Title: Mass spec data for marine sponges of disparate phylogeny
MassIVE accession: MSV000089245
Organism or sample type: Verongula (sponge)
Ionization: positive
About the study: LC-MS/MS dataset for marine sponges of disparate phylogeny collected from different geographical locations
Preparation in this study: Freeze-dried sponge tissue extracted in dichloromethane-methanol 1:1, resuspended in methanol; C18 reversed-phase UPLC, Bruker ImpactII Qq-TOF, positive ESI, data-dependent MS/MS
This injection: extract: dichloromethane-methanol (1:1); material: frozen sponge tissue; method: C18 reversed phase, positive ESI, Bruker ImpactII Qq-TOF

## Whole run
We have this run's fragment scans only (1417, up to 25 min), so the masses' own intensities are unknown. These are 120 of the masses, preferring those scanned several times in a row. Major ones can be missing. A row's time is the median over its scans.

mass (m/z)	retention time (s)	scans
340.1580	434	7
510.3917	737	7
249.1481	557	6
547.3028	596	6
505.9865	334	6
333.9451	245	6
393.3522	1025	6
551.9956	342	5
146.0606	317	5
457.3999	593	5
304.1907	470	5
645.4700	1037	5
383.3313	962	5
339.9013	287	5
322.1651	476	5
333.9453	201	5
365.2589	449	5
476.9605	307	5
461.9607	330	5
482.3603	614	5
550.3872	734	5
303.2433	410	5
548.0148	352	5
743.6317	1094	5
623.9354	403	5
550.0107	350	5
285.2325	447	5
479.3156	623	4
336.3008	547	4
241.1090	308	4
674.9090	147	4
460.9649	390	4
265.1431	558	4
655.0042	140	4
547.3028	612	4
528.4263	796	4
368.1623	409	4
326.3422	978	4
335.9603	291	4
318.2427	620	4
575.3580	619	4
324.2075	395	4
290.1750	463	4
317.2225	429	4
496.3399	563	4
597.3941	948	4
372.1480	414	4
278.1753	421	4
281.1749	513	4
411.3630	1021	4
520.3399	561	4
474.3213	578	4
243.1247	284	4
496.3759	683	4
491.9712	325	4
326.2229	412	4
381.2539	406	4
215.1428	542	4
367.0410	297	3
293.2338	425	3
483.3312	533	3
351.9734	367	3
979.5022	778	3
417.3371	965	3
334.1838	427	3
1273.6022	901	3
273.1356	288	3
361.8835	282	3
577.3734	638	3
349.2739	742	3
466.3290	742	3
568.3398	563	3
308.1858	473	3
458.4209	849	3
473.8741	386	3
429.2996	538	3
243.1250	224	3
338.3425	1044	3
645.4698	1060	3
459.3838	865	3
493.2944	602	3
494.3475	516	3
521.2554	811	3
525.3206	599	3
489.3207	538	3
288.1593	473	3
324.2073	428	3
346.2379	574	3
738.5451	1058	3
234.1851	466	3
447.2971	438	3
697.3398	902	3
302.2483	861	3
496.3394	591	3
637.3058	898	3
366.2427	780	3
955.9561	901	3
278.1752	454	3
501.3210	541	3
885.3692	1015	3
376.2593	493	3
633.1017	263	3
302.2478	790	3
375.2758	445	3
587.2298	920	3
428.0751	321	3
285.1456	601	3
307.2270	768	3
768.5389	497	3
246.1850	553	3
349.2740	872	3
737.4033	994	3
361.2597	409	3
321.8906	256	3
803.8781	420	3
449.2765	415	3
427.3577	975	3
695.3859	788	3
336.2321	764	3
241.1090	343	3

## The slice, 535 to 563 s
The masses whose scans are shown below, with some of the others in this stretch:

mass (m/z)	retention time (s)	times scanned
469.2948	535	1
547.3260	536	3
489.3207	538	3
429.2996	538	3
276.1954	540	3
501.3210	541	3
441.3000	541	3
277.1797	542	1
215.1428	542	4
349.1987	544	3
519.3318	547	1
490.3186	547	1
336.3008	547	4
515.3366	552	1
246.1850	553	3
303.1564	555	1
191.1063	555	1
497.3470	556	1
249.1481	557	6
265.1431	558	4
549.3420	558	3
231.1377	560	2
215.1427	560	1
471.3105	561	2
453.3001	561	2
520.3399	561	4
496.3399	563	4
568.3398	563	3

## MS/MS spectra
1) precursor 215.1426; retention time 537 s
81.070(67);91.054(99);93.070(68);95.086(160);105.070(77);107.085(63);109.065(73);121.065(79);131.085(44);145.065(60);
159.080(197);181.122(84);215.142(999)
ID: Assigned ions: 159.080 C11H11O+, 95.086 C7H11+. The ion is C15H19O+. Estimated probability 1.00.

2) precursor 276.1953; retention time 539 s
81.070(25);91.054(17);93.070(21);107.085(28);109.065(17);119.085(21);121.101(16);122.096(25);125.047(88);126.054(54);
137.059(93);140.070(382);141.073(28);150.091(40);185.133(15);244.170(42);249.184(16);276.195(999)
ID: Fragments: 140.070 C7H10NO2+, 137.059 C8H9O2+, 126.054 C6H8NO2+. The ion is C17H26NO2+. Estimated probability 0.98.

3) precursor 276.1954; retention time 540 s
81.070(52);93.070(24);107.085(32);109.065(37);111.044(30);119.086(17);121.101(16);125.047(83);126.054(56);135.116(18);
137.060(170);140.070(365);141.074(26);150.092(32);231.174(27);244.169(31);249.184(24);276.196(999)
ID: The ion is C17H26NO2+. Estimated probability 0.98.

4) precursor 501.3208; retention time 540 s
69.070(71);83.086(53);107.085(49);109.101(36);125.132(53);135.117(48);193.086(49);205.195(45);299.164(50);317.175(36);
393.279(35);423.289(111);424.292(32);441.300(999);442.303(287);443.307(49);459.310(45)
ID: The ion is C30H45O6+. Estimated probability 1.00.

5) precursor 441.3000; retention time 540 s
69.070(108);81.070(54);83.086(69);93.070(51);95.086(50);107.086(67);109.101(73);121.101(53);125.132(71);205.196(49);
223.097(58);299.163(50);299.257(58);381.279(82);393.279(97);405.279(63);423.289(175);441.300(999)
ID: Fragments: 423.289 C28H39O3+, 393.279 C27H37O2+, 69.070 C5H9+. The ion is C28H41O4+. Estimated probability 1.00. Likely class: Steroids and steroid derivatives.

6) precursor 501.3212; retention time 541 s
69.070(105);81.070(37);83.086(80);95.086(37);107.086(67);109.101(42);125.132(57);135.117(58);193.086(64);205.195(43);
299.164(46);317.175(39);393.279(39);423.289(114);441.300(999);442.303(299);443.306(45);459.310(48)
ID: Peaks explained: 441.300 C28H41O4+, 423.289 C28H39O3+. The ion is C30H45O6+. Estimated probability 1.00.

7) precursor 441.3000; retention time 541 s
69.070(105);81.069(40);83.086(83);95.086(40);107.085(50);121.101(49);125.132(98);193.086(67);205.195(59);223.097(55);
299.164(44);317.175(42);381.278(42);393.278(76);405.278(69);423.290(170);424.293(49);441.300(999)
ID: The ion is C28H41O4+. Estimated probability 1.00. Likely class: Steroids and steroid derivatives.

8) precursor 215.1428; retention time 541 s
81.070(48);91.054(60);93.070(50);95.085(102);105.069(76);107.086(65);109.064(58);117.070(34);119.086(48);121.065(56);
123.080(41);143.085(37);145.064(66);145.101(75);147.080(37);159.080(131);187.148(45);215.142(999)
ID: The ion is C15H19O+. Estimated probability 1.00.

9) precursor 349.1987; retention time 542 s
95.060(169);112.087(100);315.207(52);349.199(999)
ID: Tentative composition C18H30NaO5+. Another ion of the same compound would help confirm this.

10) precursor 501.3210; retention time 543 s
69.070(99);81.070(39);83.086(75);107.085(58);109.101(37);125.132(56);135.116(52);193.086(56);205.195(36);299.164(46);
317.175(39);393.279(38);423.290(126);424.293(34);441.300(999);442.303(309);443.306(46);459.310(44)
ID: Losses from the precursor: C2H4O2 to 441.300. C30H45O6+; most likely C30H44O6 as [M+H]+. No structure assigned. Estimated probability 0.81.

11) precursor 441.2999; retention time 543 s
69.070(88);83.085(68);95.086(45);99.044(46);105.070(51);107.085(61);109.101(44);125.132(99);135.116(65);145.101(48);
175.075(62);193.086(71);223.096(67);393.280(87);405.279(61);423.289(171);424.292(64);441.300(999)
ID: Assigned product ions: 423.289 C28H39O3+, 125.132 C9H17+, 69.070 C5H9+. The ion is C28H41O4+. Estimated probability 1.00. Likely class: Steroids and steroid derivatives.

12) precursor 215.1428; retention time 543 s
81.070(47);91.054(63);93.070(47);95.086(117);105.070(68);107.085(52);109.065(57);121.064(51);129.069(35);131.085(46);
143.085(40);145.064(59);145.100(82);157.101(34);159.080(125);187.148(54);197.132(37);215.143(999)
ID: The ion is C15H19O+. Estimated probability 1.00.

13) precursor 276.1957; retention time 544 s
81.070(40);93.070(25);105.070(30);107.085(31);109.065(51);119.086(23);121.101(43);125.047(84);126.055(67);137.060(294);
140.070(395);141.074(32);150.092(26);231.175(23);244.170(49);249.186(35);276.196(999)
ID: The ion is C17H26NO2+. Estimated probability 0.98.

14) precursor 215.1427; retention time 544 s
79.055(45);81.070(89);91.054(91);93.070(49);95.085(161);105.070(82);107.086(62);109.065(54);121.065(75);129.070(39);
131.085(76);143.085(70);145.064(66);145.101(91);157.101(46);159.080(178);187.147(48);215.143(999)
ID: Assigned product ions: 159.080 C11H11O+, 145.101 C11H13+, 95.085 C7H11+, 91.054 C7H7+. The ion is C15H19O+. Estimated probability 1.00.

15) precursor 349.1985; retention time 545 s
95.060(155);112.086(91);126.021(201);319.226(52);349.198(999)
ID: Tentative composition C18H30NaO5+. Another ion of the same compound would help confirm this.

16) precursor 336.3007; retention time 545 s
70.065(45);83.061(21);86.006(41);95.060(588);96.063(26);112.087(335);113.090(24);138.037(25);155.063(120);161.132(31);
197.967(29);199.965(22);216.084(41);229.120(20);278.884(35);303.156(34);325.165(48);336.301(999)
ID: C20H38N3O+; most likely C20H37N3O as [M+H]+. No structure assigned. This scan alone may not settle the call. Estimated probability 0.83.

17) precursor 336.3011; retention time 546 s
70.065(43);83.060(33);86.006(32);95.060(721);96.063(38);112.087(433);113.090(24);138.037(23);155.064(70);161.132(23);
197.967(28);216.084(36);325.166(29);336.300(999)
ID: C20H38N3O+; most likely C20H37N3O as [M+H]+. No structure assigned. This scan alone may not settle the call. Estimated probability 0.83.

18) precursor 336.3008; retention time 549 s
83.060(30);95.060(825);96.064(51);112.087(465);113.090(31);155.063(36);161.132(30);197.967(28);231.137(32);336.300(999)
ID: C20H38N3O+; most likely C20H37N3O as [M+H]+. No structure assigned. Estimated probability 0.98. Likely class: Fatty Acyls.

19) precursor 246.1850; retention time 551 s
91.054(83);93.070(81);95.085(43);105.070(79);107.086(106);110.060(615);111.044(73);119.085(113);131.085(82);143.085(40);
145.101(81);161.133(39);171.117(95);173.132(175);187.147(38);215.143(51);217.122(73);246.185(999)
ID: The ion is C16H24NO+. Estimated probability 0.95.

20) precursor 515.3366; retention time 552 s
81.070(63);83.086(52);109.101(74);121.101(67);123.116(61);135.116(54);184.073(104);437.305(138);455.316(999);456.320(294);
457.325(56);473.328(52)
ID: Losses from the precursor: C2H4O2 to 455.316. Low-mass fragments fit 135.116 C10H15+, 123.116 C9H15+, 121.101 C9H13+, 109.101 C8H13+, 81.070 C6H9+.

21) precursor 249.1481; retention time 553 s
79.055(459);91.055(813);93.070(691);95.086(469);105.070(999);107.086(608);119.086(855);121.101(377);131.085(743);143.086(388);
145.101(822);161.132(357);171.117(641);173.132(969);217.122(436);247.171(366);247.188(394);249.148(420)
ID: Peaks explained: 173.132 C13H17+, 105.070 C8H9+. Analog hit: 7-ethenyl-1,4a,7-trimethyl-6-oxo-2,3,4,8,8a,9,10,10a-octahydrophenanthrene-1-carboxylic acid | C=CC1(C)CC2=C(CC1=O)C1(C)CCCC(C)(C(=O)O)C1CC2 | [M+H]+ | delta -68.0626 | -C5H8. So [M+H]+ of C15H20O3. The formula is firmer than the structure.

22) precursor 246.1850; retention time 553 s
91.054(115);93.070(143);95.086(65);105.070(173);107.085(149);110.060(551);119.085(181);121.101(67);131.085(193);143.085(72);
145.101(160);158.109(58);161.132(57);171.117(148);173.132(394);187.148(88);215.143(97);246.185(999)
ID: Assigned product ions: 173.132 C13H17+, 145.101 C11H13+, 131.085 C10H11+, 119.085 C9H11+, 110.060 C6H8NO+, 105.070 C8H9+. The ion is C16H24NO+. Estimated probability 0.95.

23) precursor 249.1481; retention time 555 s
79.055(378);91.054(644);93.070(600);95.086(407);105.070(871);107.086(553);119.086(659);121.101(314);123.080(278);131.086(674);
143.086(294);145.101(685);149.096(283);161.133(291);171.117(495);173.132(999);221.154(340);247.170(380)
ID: Peaks explained: 173.132 C13H17+, 105.070 C8H9+. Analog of 7-ethenyl-1,4a,7-trimethyl-6-oxo-2,3,4,8,8a,9,10,10a-octahydrophenanthrene-1-carboxylic acid (C=CC1(C)CC2=C(CC1=O)C1(C)CCCC(C)(C(=O)O)C1CC2); mass difference -68.0626, -C5H8. Likely C15H20O3, observed as [M+H]+. The formula is firmer than the structure.

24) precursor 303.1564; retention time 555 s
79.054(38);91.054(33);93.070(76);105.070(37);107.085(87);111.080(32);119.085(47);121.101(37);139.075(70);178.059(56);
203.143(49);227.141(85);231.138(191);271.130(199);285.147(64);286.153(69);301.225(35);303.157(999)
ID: Assigned product ions: 271.130 C15H20NaO3+, 231.138 C15H19O2+, 107.085 C8H11+. C16H24NaO4+; most likely C16H24O4 as [M+Na]+. No structure assigned. Estimated probability 0.94.

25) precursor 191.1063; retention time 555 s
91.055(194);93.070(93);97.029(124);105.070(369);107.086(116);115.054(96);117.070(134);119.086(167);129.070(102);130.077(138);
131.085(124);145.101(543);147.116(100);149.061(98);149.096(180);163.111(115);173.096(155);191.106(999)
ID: C12H14O2, [M+H]+: CCC=Cc1oc(O)c2c1CCC=C2 or an isomer (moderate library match).

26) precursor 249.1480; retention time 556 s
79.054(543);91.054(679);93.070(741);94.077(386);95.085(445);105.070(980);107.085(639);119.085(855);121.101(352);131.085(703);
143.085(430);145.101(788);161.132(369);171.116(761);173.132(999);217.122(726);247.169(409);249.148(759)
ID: C15H21O3+; most likely C15H20O3 as [M+H]+. No structure assigned. Estimated probability 0.82.

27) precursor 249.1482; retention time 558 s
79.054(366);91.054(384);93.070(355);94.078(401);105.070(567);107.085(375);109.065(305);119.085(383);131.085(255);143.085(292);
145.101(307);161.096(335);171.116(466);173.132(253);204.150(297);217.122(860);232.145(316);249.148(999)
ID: The ion is C15H21O3+. Estimated probability 1.00.

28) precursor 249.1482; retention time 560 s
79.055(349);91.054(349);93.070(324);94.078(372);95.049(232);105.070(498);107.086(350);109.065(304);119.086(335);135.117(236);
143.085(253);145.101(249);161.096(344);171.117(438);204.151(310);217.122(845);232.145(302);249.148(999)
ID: Fragment formulas: 217.122 C14H17O2+, 171.117 C13H15+, 107.086 C8H11+, 105.070 C8H9+, 91.054 C7H7+, 79.055 C6H7+. The ion is C15H21O3+. Estimated probability 1.00.

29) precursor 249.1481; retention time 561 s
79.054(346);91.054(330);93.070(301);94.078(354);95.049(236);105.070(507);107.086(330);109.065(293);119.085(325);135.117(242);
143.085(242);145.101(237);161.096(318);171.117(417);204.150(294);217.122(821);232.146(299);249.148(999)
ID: Fragments: 217.122 C14H17O2+, 171.117 C13H15+, 107.086 C8H11+, 105.070 C8H9+, 91.054 C7H7+, 79.054 C6H7+. The ion is C15H21O3+. Estimated probability 1.00.

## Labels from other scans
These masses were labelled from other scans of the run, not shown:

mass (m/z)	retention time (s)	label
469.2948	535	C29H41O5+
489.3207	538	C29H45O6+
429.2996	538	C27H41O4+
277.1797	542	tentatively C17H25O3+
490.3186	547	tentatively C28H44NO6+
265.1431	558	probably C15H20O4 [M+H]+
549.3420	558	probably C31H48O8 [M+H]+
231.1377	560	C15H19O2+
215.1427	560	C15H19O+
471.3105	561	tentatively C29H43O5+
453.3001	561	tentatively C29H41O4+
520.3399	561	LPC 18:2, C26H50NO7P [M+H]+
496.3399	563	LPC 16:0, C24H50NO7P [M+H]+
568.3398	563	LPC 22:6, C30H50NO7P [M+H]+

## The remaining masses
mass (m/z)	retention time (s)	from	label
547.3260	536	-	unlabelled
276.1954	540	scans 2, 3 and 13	C17H26NO2+
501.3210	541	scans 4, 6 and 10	probably C30H44O6 [M+H]+
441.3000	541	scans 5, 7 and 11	C28H41O4+
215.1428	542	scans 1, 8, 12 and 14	C15H19O+
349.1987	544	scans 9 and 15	tentatively C18H30NaO5+
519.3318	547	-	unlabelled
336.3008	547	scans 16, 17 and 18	probably C20H37N3O [M+H]+
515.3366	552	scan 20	unlabelled
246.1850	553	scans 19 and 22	C16H24NO+
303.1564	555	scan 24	probably C16H24O4 [M+Na]+
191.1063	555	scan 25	tentatively CCC=Cc1oc(O)c2c1CCC=C2 or an isomer, C12H14O2 [M+H]+
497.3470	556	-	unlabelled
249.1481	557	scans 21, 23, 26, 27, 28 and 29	probably C15H20O3 [M+H]+